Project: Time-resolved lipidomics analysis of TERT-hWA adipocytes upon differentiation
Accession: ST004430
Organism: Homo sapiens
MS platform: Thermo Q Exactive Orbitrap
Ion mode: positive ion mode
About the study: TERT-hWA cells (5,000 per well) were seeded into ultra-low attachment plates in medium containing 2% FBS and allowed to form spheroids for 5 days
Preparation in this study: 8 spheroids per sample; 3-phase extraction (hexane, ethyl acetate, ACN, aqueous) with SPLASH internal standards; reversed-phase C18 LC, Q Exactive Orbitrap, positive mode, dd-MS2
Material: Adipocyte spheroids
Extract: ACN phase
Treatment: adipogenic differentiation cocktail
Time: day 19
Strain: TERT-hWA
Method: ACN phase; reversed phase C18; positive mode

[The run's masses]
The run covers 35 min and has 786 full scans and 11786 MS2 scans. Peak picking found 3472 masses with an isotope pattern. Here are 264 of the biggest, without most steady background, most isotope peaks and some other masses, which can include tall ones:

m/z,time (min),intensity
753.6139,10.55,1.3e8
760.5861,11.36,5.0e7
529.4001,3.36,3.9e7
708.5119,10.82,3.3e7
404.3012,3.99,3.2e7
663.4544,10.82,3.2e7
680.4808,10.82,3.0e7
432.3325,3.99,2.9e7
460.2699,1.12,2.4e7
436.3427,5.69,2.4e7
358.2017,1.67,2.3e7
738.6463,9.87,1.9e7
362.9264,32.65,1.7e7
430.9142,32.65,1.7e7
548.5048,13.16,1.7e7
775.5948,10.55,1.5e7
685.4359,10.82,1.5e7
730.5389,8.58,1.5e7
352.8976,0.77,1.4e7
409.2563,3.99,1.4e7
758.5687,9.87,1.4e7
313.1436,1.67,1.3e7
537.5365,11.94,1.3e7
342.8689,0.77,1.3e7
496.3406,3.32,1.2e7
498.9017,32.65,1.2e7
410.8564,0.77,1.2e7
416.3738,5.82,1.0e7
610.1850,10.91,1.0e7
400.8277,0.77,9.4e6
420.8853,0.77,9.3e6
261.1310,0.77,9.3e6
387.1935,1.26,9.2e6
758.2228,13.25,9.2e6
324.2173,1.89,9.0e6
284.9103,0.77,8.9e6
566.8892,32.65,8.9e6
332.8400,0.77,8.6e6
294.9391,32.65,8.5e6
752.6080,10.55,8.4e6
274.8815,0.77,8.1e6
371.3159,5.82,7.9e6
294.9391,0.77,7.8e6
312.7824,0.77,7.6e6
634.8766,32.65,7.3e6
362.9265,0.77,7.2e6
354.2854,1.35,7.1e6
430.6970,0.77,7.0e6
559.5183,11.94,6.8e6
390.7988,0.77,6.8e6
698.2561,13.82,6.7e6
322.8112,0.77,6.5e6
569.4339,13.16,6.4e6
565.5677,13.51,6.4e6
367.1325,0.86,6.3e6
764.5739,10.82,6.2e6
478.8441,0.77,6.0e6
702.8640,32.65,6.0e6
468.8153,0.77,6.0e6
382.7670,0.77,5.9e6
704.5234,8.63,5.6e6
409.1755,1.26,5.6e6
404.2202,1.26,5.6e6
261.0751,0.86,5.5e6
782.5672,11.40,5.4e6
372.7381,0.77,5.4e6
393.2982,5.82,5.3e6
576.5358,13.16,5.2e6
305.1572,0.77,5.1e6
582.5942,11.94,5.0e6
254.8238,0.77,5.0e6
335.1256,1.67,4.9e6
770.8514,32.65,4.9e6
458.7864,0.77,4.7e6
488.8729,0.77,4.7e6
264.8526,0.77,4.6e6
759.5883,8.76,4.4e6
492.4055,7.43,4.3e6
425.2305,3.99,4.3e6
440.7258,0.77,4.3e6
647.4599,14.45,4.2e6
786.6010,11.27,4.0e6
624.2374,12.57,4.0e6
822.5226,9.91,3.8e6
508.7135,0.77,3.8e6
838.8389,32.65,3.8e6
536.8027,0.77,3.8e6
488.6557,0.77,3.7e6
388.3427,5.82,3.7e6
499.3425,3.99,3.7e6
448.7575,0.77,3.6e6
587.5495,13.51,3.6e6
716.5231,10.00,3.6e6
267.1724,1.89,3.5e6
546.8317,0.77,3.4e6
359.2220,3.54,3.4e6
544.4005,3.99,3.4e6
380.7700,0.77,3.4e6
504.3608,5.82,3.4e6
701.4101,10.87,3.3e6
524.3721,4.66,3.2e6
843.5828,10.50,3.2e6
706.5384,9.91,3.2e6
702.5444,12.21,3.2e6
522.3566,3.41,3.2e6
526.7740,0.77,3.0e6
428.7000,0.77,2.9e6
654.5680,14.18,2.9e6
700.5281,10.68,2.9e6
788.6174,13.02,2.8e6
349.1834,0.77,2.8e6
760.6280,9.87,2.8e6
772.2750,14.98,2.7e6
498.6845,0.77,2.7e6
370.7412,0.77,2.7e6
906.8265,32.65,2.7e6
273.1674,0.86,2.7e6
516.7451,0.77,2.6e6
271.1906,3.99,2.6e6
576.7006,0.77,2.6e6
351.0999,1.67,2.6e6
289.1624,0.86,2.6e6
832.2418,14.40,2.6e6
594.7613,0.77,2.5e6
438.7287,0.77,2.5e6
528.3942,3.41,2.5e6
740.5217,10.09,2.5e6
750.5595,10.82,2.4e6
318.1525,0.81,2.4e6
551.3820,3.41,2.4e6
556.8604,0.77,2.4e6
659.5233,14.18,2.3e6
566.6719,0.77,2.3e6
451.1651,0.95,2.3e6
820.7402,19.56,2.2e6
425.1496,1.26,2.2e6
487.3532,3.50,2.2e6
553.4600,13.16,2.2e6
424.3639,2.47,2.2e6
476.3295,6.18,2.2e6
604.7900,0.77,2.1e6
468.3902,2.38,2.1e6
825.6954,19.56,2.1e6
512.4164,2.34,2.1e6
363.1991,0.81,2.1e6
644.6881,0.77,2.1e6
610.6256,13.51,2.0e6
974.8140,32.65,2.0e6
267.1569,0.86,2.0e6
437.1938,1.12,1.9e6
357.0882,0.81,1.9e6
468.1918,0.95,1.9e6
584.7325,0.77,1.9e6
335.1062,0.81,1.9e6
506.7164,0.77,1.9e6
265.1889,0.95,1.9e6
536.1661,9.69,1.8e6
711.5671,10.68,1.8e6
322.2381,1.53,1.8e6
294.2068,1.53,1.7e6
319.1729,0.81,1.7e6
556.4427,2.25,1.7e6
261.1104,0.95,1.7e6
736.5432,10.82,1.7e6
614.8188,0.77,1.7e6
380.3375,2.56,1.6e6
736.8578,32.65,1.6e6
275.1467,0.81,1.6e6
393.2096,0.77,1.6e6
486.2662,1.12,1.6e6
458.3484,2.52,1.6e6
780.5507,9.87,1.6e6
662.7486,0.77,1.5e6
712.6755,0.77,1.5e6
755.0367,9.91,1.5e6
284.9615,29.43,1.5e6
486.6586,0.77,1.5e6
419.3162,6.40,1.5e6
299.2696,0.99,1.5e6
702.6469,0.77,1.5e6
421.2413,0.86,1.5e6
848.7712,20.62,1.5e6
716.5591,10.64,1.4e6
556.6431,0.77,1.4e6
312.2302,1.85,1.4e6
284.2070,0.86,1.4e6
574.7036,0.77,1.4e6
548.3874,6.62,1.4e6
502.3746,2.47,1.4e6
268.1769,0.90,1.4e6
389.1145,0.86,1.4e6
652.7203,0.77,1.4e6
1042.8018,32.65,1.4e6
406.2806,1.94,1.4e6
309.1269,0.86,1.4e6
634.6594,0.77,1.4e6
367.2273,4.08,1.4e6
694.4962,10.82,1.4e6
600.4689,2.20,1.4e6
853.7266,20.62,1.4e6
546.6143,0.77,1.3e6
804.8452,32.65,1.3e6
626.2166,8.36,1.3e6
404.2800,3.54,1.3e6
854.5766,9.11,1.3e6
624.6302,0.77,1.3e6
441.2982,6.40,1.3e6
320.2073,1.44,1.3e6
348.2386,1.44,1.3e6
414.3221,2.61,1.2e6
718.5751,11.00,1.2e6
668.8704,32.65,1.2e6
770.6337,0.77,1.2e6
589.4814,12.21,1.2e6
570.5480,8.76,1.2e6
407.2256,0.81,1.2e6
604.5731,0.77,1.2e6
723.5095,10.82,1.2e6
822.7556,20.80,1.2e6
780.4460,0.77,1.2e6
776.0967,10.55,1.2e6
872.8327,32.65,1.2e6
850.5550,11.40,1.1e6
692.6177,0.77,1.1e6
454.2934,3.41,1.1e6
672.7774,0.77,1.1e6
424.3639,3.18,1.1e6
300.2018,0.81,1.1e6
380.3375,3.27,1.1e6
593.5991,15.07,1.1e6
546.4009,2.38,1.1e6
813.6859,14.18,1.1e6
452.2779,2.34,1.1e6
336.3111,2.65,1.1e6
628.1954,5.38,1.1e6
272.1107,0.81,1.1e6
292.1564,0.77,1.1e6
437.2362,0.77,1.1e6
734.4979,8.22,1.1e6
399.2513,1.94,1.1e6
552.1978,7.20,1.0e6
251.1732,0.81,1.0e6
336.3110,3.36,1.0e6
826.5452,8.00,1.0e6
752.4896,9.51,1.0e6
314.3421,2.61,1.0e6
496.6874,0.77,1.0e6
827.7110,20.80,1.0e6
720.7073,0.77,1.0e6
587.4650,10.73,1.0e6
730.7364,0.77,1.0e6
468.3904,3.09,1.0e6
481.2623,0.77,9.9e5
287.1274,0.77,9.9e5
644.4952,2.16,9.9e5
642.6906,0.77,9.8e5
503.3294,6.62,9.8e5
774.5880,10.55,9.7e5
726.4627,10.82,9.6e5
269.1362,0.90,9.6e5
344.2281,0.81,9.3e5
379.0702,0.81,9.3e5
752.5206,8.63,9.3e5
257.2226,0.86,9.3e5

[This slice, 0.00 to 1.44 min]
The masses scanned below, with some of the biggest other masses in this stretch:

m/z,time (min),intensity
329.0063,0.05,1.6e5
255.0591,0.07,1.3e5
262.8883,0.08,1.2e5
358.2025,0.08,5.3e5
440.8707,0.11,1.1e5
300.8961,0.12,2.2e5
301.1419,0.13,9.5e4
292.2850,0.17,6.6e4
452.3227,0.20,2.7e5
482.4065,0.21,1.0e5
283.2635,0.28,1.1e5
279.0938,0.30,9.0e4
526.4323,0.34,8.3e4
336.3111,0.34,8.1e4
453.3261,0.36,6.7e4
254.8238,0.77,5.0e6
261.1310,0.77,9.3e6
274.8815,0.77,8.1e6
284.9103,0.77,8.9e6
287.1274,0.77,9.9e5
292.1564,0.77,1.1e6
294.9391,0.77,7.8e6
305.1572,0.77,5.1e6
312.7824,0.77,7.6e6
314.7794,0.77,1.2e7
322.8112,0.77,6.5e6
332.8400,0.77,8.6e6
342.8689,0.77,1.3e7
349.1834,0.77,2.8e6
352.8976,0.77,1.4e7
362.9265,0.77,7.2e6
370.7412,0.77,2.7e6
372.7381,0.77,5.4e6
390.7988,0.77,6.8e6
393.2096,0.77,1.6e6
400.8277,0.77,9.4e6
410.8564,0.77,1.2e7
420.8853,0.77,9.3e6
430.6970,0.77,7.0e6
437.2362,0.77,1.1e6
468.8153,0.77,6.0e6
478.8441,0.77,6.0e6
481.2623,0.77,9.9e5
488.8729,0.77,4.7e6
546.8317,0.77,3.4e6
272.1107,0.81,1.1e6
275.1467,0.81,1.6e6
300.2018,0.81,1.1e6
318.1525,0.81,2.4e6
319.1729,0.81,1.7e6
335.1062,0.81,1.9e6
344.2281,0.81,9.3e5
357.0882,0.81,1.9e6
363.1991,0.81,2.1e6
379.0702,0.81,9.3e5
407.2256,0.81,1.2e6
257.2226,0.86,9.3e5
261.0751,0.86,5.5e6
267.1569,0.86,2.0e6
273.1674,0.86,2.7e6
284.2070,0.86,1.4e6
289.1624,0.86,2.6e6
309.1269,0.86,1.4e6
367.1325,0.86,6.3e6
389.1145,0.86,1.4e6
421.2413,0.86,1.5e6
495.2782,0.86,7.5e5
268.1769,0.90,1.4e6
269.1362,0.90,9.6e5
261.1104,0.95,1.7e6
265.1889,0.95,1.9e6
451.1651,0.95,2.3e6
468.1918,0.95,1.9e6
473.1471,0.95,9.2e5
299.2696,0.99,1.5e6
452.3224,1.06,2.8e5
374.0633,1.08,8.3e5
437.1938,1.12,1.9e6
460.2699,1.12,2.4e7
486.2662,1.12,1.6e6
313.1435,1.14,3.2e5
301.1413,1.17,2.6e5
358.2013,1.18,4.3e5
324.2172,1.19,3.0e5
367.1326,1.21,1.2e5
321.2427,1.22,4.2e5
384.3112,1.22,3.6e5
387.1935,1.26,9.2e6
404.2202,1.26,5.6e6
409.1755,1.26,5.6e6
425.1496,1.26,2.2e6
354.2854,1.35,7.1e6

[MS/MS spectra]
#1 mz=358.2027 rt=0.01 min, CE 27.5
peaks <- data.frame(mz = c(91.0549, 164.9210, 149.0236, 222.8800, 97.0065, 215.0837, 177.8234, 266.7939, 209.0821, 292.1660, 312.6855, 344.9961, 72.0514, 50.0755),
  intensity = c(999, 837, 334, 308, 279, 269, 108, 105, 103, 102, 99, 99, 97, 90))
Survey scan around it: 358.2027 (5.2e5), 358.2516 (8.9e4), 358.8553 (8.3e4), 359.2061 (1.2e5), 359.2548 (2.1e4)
Tentative composition C21H28NO4+. A better scan would help confirm this. Some main peaks are unassigned, so the spectrum may be mixed.

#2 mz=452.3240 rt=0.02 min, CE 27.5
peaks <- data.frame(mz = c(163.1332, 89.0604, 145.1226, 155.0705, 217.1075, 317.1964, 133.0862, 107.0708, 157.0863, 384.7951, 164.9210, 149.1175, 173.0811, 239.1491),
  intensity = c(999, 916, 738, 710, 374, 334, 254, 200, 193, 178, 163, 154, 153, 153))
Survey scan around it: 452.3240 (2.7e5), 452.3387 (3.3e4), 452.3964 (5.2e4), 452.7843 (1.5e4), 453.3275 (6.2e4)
Likely Bis[2-(2-butoxyethoxy)ethyl] hexandioate, CCCCOCCOCCOC(=O)CCCCC(=O)OCCOCCOCCCC (C22H42O8, [M+NH4]+). (p = 0.70).
Annotated peaks: 89.0604 = C4H9O2+ | 107.0708 = C4H11O3+ | 133.0862 = C6H13O3+ | 145.1226 = C8H17O2+ | 149.1175 = C7H17O3+ | 155.0705 = C8H11O3+ | 157.0863 = C8H13O3+ | 163.1332 = C8H19O3+ | 173.0811 = C8H13O4+ | 217.1075 = C10H17O5+ | 239.1491 = C10H23O6+
Structure candidates for C22H42O8 [M+NH4]+, most likely first: Bis[2-(2-butoxyethoxy)ethyl] hexandioate, CCCCOCCOCCOC(=O)CCCCC(=O)OCCOCCOCCCC 0.70 | not listed 0.30

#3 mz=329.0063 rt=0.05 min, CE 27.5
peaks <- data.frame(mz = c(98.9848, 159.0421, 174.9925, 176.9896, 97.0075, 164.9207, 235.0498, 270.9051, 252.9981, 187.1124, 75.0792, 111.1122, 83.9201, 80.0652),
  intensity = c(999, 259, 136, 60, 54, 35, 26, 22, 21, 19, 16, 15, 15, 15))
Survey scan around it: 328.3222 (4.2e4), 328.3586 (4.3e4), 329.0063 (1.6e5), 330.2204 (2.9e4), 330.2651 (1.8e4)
Tentative composition C9H19Cl3O4P+. The selected precursor is its M+2 isotope peak.

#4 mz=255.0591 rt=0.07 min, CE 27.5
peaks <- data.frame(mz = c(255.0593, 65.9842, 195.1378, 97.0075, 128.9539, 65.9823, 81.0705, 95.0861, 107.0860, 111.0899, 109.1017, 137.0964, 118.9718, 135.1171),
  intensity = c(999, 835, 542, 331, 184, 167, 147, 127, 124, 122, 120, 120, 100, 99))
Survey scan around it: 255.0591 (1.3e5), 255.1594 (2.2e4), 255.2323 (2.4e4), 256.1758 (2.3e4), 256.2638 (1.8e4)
No annotation.

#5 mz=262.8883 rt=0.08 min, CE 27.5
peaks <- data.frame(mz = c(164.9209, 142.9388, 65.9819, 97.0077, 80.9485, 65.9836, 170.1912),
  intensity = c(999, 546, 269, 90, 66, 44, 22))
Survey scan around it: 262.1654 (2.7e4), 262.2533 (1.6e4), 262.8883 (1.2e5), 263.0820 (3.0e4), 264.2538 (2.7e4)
Likely inorganic or metal-containing ion. (p = 0.80)

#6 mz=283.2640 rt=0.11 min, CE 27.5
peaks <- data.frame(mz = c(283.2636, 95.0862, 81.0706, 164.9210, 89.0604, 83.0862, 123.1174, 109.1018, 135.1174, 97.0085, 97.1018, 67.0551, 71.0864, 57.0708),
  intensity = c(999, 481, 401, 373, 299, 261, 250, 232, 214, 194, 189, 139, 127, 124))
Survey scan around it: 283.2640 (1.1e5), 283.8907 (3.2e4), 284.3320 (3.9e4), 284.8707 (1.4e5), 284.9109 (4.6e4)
Ion C18H35O2+, likely [M+H]+ of C18H34O2; structure open. (p = 0.76).
Annotated peaks: 57.0708 = C4H9+ | 67.0551 = C5H7+ | 71.0864 = C5H11+ | 81.0706 = C6H9+ | 83.0862 = C6H11+ | 95.0862 = C7H11+ | 97.1018 = C7H13+ | 109.1018 = C8H13+ | 123.1174 = C9H15+ | 135.1174 = C10H15+ | 283.2636 = C18H35O2+ precursor

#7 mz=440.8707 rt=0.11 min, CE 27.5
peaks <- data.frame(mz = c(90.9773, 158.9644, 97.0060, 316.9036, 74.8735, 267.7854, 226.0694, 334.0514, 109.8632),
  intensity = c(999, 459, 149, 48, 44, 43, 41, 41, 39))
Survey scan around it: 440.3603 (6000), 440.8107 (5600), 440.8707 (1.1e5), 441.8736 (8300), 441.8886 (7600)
Likely inorganic or metal-containing ion. (p = 0.80)

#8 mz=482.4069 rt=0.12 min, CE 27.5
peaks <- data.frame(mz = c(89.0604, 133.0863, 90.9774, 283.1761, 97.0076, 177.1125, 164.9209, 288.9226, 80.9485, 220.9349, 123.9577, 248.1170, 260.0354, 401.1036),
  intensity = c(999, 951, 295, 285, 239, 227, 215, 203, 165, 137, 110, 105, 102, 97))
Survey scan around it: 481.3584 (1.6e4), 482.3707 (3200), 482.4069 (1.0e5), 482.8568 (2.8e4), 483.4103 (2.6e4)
Ion C25H56NO7+, likely [M+NH4]+ of C25H52O7; structure open. (p = 0.89). Likely class: Organooxygen compounds.
Annotated peaks: 283.1761 = C12H27O7+
Structure candidates for C25H52O7 [M+NH4]+, most likely first: CCCCCCCCCCCCCOCCOCCOCCOCCOCCOCCO 0.33 | CCCCCCCCCCCC(C)OCCOCCOCCOCCOCCOCCO (in silico) 0.04 | not listed 0.63

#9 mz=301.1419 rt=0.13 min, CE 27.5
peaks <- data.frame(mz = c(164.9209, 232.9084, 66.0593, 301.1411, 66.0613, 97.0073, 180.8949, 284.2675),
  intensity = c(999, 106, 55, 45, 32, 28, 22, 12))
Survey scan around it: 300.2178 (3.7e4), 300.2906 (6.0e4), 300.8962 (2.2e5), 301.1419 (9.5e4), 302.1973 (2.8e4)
Ion formula C16H22NaO4+; adduct and structure open. Another ion of the same compound would help confirm this. Some main peaks are unassigned, so the spectrum may be mixed. The spectrum may be mixed.

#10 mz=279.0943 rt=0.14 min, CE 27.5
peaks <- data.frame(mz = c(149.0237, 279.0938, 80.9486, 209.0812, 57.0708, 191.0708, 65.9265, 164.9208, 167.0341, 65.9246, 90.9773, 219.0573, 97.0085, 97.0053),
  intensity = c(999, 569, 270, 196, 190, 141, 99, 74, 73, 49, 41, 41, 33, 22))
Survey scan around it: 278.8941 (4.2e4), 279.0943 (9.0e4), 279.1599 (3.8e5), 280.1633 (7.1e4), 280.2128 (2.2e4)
Tentative composition C18H16OP+. Some main peaks are unassigned, so the spectrum may be mixed. The spectrum may be mixed.

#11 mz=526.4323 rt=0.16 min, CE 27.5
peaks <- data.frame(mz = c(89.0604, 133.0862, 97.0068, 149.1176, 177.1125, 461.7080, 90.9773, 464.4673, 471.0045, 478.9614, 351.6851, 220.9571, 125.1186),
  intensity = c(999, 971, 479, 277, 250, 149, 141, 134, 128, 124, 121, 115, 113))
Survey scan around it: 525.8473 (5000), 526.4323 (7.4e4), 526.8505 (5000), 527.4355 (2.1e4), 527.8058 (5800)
Ion C27H60NO8+, likely [M+NH4]+ of C27H56O8; structure open. A better scan would help confirm this. (p = 0.78).
Annotated peaks: 149.1176 = C7H17O3+
Structure candidates for C27H56O8 [M+NH4]+, most likely first: CCCCCCCCCCCCCOCCOCCOCCOCCOCCOCCOCCO 0.32 | CC(C)CCCCCCCCCCOCCOCCOCCOCCOCCOCCOCCO 0.04 | not listed 0.64

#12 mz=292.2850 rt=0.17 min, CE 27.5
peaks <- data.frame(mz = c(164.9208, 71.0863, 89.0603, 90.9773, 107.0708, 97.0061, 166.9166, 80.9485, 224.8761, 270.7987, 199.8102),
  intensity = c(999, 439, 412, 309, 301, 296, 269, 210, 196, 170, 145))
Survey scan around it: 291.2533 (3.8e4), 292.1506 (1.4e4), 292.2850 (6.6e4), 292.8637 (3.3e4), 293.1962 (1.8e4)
Ion formula C16H38NO3+; adduct and structure open. A better scan would help confirm this. Some main peaks are unassigned, so the spectrum may be mixed.

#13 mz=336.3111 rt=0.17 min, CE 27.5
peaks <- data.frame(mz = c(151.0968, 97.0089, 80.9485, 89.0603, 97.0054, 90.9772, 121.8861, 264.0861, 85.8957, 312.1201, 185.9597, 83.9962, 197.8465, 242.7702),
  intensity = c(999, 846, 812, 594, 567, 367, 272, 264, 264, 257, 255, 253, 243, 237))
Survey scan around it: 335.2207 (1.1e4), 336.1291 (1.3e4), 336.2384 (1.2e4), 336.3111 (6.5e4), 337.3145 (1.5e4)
Ion formula C18H42NO4+; adduct and structure open. A better scan would help confirm this. Some main peaks are unassigned, so the spectrum may be mixed.

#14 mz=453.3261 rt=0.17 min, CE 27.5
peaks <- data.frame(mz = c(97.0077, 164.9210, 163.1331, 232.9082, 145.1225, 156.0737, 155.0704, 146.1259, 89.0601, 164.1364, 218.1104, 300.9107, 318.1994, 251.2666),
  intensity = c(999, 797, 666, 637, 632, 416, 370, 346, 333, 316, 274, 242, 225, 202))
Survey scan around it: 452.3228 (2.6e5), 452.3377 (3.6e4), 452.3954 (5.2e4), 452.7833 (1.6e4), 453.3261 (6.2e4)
Ion formula C22H46NO8+; adduct and structure open. The selected precursor is its M+1 isotope peak.

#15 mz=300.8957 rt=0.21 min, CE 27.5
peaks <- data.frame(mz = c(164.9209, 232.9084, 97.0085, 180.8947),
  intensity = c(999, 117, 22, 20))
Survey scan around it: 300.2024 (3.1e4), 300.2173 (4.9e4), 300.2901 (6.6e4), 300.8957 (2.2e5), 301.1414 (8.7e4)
Likely inorganic or metal-containing ion. (p = 0.80)

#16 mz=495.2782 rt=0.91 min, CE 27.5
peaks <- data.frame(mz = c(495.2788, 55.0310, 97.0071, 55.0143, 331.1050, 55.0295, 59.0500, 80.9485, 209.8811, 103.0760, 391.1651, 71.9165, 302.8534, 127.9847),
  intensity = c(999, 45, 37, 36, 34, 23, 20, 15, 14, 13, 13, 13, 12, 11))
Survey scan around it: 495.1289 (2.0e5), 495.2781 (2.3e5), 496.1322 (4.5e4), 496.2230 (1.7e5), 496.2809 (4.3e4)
By mass alone: 103.0760 C5H11O2+, 55.0295 C2H3N2+.

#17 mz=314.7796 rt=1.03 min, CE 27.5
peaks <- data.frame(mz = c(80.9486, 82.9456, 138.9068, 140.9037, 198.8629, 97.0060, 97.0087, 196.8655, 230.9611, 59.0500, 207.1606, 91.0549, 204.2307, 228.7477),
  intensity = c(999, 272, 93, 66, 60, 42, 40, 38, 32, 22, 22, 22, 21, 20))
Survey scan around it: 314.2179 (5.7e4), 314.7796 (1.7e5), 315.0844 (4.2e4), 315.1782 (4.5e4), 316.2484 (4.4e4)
Likely inorganic or metal-containing ion. (p = 0.80) The spectrum may be mixed.

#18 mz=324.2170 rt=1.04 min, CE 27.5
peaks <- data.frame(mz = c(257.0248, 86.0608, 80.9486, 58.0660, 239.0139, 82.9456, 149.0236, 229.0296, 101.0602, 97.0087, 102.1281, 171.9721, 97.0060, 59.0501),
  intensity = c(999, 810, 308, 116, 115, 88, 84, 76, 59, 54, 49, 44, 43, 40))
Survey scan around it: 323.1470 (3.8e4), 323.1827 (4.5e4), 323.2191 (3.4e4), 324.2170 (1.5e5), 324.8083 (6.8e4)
Ion formula C18H30NO4+; adduct and structure open. A better scan would help confirm this.

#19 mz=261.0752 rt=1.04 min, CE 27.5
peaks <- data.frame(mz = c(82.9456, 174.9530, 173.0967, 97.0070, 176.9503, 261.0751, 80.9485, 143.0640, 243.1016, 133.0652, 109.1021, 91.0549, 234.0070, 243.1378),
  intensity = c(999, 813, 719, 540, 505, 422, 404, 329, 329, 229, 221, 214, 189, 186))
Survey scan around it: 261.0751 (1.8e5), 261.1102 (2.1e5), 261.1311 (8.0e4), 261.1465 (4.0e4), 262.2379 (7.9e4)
By mass alone: 91.0549 C7H7+. Often a marker: 91.0549 (benzyl or tropylium); isomers are possible. The spectrum may be mixed.

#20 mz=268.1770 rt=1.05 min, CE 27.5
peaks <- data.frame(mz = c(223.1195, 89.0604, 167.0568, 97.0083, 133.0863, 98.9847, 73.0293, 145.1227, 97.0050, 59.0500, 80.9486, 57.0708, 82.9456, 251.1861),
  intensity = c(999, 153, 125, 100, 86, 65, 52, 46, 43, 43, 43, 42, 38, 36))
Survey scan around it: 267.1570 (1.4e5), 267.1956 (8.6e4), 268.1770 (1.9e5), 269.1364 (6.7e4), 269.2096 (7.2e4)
Precursor loses C2H7N to 223.1195. By mass alone: 167.0568 C6H7N4O2+, 133.0863 C6H13O3+, 89.0604 C4H9O2+. Often a marker: 89.0604 (polyethylene glycol unit); isomers are possible. Candidate ion formulas, none certain: C12H22N5O2+ 0.11.

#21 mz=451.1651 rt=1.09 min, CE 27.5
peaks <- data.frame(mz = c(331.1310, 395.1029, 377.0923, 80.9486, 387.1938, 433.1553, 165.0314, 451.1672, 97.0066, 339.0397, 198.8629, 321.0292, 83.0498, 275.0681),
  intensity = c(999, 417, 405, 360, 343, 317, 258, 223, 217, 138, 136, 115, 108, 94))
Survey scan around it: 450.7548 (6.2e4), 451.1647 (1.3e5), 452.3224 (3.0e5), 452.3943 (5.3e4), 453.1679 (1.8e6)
Precursor loses H2O to 433.1553, C4H8 to 395.1029. Candidate ion formulas, none certain: C19H33O8P2+ 0.76; C20H33ClO7P+ 0.09. If right, neutral C19H32O8P2, [M+H]+. If C19H33O8P2+: fragments: 433.1553 C19H31O7P2+, 395.1029 C15H25O8P2+, 377.0923 C15H23O7P2+, 339.0397 C11H17O8P2+, 321.0292 C11H15O7P2+, 165.0314 C5H10O4P+, 83.0498 C5H7O+.

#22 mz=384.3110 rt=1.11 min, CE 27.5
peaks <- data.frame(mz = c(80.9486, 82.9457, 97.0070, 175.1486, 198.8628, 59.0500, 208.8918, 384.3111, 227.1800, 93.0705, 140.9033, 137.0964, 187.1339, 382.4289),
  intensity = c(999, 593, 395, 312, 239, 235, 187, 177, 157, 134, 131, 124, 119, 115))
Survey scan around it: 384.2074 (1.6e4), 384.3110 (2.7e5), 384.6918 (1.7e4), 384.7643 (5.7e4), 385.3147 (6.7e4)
Tentative composition C22H42NO4+. This spectrum alone may not be enough to confirm it. Some main peaks are unassigned, so the spectrum may be mixed.

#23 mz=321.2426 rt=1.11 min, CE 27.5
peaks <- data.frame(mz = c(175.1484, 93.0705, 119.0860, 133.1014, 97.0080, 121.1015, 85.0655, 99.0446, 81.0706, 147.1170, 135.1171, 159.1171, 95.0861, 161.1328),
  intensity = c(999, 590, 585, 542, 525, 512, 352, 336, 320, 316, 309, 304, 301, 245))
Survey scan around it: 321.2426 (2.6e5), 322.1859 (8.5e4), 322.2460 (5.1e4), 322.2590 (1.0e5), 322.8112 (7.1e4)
Ion C20H33O3+, likely [M+H]+ of C20H32O3; structure open. A better scan would help confirm this. (p = 0.72).
Annotated peaks: 81.0706 = C6H9+ | 85.0655 = C5H9O+ | 93.0705 = C7H9+ | 95.0861 = C7H11+ | 99.0446 = C5H7O2+ | 119.0860 = C9H11+ | 121.1015 = C9H13+ | 133.1014 = C10H13+ | 135.1171 = C10H15+ | 147.1170 = C11H15+ | 159.1171 = C12H15+ | 161.1328 = C12H17+ | 175.1484 = C13H19+

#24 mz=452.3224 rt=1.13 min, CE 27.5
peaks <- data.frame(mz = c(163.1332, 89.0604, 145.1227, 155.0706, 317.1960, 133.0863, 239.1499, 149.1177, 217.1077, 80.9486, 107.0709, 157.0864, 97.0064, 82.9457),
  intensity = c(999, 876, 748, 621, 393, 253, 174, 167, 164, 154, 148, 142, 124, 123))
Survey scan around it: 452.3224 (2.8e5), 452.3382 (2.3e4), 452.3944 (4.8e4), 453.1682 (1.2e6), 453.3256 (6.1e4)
Likely Bis[2-(2-butoxyethoxy)ethyl] hexandioate, CCCCOCCOCCOC(=O)CCCCC(=O)OCCOCCOCCCC (C22H42O8, [M+NH4]+). (p = 0.71).
Annotated peaks: 89.0604 = C4H9O2+ | 107.0709 = C4H11O3+ | 133.0863 = C6H13O3+ | 145.1227 = C8H17O2+ | 149.1177 = C7H17O3+ | 155.0706 = C8H11O3+ | 157.0864 = C8H13O3+ | 163.1332 = C8H19O3+ | 217.1077 = C10H17O5+ | 239.1499 = C10H23O6+
Structure candidates for C22H42O8 [M+NH4]+, most likely first: Bis[2-(2-butoxyethoxy)ethyl] hexandioate, CCCCOCCOCCOC(=O)CCCCC(=O)OCCOCCOCCCC 0.71 | not listed 0.29

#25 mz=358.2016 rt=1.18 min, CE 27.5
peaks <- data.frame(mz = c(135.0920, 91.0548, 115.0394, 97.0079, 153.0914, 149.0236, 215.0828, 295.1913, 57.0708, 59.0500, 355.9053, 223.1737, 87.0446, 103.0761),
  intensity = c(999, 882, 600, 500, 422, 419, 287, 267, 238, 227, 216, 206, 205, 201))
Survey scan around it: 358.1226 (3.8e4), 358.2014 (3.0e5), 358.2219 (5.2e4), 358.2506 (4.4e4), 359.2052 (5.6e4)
Tentative composition C21H28NO4+. A better scan would help confirm this. (p = 0.78).
Annotated peaks: 57.0708 = C4H9+ | 59.0500 = C3H7O+ | 87.0446 = C4H7O2+ | 91.0548 = C7H7+ | 103.0761 = C5H11O2+ | 115.0394 = C5H7O3+ | 149.0236 = C8H5O3+ | 153.0914 = C9H13O2+

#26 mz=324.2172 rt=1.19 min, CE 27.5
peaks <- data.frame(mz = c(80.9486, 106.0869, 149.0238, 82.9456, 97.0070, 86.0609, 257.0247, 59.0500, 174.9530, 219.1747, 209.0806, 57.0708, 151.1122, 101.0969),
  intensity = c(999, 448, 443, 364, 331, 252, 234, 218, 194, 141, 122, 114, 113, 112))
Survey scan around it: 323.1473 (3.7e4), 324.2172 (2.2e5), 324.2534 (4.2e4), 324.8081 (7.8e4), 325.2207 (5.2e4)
Tentative composition C18H30NO4+.

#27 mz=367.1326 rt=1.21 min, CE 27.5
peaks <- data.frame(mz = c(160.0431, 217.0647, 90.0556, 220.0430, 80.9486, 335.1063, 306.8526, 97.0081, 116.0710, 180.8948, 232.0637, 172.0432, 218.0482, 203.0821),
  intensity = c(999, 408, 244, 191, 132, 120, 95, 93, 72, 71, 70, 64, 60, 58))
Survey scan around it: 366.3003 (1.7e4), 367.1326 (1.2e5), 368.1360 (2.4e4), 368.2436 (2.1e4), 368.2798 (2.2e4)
Ion C17H23N2O5S+, likely [M+H]+ of C17H22N2O5S; structure open. (p = 0.73).
Annotated peaks: 90.0556 = C3H8NO2+ | 116.0710 = C5H10NO2+ | 160.0431 = C6H10NO2S+ | 172.0432 = C7H10NO2S+ | 203.0821 = C11H11N2O2+ | 218.0482 = C8H12NO4S+ | 220.0430 = C11H10NO2S+ | 335.1063 = C16H19N2O4S+ (CH4O lost)
Structure candidates for C17H22N2O5S [M+H]+, most likely first: COC(=O)C(NC(=O)Cc1ccccc1)C1NC(C(=O)O)C(C)(C)S1 0.11 | not listed 0.89

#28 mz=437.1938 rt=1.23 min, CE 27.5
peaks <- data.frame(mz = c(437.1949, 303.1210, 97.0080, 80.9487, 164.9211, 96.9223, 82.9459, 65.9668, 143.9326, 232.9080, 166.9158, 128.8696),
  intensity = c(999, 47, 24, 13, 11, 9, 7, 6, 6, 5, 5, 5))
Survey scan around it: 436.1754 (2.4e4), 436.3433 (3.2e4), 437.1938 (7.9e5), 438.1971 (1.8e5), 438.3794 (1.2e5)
Tentative composition C24H30NaO6+. A better scan would help confirm this.

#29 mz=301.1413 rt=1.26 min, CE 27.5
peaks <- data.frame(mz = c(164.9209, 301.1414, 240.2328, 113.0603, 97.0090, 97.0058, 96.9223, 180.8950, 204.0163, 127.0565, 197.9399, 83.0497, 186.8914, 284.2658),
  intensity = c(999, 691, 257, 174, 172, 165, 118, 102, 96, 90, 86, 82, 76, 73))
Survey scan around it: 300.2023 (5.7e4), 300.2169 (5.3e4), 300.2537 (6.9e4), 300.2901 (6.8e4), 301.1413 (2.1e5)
Tentative composition C16H22NaO4+. A better scan would help confirm this. Some main peaks are unassigned, so the spectrum may be mixed.

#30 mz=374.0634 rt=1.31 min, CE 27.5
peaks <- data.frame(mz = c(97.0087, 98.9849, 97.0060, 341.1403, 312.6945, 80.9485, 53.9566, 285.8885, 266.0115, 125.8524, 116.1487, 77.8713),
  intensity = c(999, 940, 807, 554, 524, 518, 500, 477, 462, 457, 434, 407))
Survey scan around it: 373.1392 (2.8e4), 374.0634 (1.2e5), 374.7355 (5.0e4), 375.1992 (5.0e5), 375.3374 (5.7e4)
Likely inorganic or metal-containing ion. A better scan would help confirm this. (p = 0.78)

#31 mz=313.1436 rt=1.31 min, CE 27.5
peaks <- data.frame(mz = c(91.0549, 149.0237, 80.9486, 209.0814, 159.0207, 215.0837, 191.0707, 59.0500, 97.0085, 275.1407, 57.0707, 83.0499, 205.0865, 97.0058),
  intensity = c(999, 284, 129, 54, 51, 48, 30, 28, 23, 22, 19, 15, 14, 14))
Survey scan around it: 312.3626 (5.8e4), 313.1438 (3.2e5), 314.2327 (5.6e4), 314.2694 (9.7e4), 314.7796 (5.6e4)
Likely Benzyl butyl phthalate, CCCCOC(=O)c1ccccc1C(=O)OCc1ccccc1 or a close isomer (C19H20O4, [M+H]+). (p = 0.82). Likely class: Benzene and substituted derivatives.
Annotated peaks: 91.0549 = C7H7+ | 149.0237 = C8H5O3+ | 209.0814 = C11H13O4+

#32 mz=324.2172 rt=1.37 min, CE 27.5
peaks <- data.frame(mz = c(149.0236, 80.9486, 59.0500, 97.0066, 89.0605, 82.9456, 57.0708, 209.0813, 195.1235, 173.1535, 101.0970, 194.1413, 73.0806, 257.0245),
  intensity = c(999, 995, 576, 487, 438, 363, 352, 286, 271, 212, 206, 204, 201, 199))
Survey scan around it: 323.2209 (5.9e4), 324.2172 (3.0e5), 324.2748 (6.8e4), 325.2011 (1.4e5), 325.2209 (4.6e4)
Tentative composition C18H30NO4+. A better scan would help confirm this. (p = 0.71).
Annotated peaks: 57.0708 = C4H9+ | 59.0500 = C3H7O+ | 101.0970 = C6H13O+ | 149.0236 = C8H5O3+ | 173.1535 = C10H21O2+ | 209.0813 = C11H13O4+

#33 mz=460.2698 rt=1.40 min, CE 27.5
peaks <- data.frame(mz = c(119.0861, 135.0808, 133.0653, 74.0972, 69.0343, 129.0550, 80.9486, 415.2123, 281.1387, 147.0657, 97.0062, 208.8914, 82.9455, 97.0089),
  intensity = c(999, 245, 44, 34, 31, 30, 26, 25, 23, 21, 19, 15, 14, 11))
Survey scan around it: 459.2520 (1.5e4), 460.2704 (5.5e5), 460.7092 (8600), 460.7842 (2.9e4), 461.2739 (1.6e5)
Candidate ion formulas, none certain: C26H38NO6+ 0.89. If C26H38NO6+: fragments: 135.0808 C9H11O+, 133.0653 C9H9O+, 119.0861 C9H11+.

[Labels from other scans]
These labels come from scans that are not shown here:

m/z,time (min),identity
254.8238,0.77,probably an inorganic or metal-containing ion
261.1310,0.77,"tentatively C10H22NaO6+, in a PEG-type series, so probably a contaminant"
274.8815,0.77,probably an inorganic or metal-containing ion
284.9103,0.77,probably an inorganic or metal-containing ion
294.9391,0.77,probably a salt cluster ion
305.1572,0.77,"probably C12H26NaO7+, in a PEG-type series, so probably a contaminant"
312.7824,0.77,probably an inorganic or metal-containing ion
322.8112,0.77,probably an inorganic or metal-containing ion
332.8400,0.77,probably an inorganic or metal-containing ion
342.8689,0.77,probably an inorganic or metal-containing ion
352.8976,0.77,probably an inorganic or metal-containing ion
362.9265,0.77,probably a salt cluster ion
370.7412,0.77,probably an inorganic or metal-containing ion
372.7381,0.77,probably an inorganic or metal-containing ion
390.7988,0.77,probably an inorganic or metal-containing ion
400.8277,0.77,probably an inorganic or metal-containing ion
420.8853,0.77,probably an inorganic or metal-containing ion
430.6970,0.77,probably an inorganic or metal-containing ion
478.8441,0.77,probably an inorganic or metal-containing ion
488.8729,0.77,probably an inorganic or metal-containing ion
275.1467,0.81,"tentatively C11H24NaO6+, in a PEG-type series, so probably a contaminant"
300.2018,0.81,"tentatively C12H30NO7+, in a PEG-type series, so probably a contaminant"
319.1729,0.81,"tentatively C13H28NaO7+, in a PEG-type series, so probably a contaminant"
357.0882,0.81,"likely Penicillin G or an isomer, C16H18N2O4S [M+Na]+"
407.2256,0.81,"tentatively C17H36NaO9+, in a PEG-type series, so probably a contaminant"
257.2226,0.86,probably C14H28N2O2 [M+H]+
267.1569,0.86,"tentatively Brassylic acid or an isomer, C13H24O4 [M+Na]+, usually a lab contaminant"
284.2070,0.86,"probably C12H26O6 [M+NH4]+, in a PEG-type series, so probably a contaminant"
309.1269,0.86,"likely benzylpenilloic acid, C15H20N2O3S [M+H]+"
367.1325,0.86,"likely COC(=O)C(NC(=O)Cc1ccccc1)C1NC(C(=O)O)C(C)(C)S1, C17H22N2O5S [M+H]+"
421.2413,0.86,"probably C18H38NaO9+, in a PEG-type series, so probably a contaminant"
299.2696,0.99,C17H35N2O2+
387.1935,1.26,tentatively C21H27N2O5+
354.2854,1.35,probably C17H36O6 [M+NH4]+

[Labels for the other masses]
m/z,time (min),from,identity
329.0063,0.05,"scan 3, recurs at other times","perhaps an isotope peak of C9H19Cl3O4P+ (perhaps background, or a peak's tail)"
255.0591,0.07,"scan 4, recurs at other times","unknown (perhaps background, or a peak's tail)"
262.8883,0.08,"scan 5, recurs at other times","probably an inorganic or metal-containing ion (perhaps background, or a peak's tail)"
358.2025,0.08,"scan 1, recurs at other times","tentatively C21H28NO4+ (the spectrum may be mixed) (perhaps background, or a peak's tail)"
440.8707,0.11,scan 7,probably an inorganic or metal-containing ion
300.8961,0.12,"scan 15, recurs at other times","probably an inorganic or metal-containing ion (perhaps background, or a peak's tail)"
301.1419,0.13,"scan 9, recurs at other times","probably C16H22NaO4+ (the spectrum may be mixed) (perhaps background, or a peak's tail)"
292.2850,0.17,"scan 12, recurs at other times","probably C16H38NO3+ (the spectrum may be mixed) (perhaps background, or a peak's tail)"
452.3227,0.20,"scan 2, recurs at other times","likely Bis[2-(2-butoxyethoxy)ethyl] hexandioate, C22H42O8 [M+NH4]+, usually a lab contaminant (perhaps background, or a peak's tail)"
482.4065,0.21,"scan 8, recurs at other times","probably C25H52O7 [M+NH4]+ (perhaps background, or a peak's tail)"
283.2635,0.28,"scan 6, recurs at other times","probably C18H34O2 [M+H]+ (perhaps background, or a peak's tail)"
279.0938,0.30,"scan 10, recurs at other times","tentatively C18H16OP+ (the spectrum may be mixed) (perhaps background, or a peak's tail)"
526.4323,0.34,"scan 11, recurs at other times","probably C27H56O8 [M+NH4]+ (perhaps background, or a peak's tail)"
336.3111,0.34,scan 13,probably C18H42NO4+ (the spectrum may be mixed)
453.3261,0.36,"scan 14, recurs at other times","perhaps an isotope peak of C22H46NO8+ (perhaps background, or a peak's tail)"
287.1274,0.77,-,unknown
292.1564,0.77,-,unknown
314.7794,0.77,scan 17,probably an inorganic or metal-containing ion
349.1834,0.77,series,"probably an ethoxylated polymer, one of a series 44.026 Da apart in neutral mass"
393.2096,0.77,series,"probably an ethoxylated polymer, one of a series 44.026 Da apart in neutral mass"
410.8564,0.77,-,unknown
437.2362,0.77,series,"probably an ethoxylated polymer, one of a series 44.026 Da apart in neutral mass"
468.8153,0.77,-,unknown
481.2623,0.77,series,"probably an ethoxylated polymer, one of a series 44.026 Da apart in neutral mass"
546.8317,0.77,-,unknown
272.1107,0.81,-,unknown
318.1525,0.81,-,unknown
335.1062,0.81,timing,probably [M+H]+ of the molecule that gives 357.0882 (likely Penicillin G or an isomer)
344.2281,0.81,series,"probably an ethoxylated polymer, one of a series 44.026 Da apart in neutral mass"
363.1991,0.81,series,"probably an ethoxylated polymer, one of a series 44.026 Da apart in neutral mass"
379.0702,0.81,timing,probably [M+2Na-H]+ of the molecule that gives 357.0882 (likely Penicillin G or an isomer)
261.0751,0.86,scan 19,unknown
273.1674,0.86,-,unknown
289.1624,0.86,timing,"probably [M+Na]+ of the molecule that gives 284.2070 (C12H26O6), in a PEG-type series, so probably a contaminant"
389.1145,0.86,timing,probably [M+Na]+ of the molecule that gives 367.1325 (C17H22N2O5S)
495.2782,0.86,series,"probably an ethoxylated polymer, one of a series 44.026 Da apart in neutral mass"
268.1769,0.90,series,"probably an ethoxylated polymer, one of a series 44.026 Da apart in neutral mass"
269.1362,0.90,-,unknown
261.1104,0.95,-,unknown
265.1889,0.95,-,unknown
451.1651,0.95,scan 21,unknown
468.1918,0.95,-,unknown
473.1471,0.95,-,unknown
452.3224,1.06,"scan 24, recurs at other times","likely Bis[2-(2-butoxyethoxy)ethyl] hexandioate, C22H42O8 [M+NH4]+, usually a lab contaminant (perhaps background, or a peak's tail)"
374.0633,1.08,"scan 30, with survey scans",probably an isotope peak of 372.0663
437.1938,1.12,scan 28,tentatively C24H30NaO6+
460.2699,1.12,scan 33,unknown
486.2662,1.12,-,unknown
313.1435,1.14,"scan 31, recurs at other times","likely Benzyl butyl phthalate or an isomer, C19H20O4 [M+H]+, usually a lab contaminant (perhaps background, or a peak's tail)"
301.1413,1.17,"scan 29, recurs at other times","tentatively C16H22NaO4+ (the spectrum may be mixed) (perhaps background, or a peak's tail)"
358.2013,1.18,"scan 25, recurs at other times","tentatively C21H28NO4+ (perhaps background, or a peak's tail)"
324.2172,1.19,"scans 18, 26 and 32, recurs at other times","probably C18H30NO4+ (perhaps background, or a peak's tail)"
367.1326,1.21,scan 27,probably C17H22N2O5S [M+H]+
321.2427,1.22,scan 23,probably C20H32O3 [M+H]+
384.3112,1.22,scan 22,tentatively C22H42NO4+ (the spectrum may be mixed)
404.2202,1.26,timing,probably [M+NH4]+ of the molecule that gives 387.1935 (tentatively C21H26N2O5)
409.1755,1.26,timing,probably [M+Na]+ of the molecule that gives 387.1935 (tentatively C21H26N2O5)
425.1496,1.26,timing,probably [M+K]+ of the molecule that gives 387.1935 (tentatively C21H26N2O5)

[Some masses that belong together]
- At 0.81 min, 3 masses probably come from one molecule, likely Penicillin G or an isomer (C16H18N2O4S): 357.0882 [M+Na]+, 335.1062 [M+H]+ and 379.0702 [M+2Na-H]+.
- At 0.86 min, 2 masses probably come from one molecule, likely COC(=O)C(NC(=O)Cc1ccccc1)C1NC(C(=O)O)C(C)(C)S1 (C17H22N2O5S): 367.1325 [M+H]+ and 389.1145 [M+Na]+.
- At 0.86 min, 2 masses probably come from one molecule, C12H26O6, in a PEG-type series, so probably a contaminant: 284.2070 [M+NH4]+ and 289.1624 [M+Na]+.
- At 1.26 min, 4 masses probably come from one molecule, C21H26N2O5: 387.1935 [M+H]+, 409.1755 [M+Na]+, 404.2202 [M+NH4]+ and 425.1496 [M+K]+.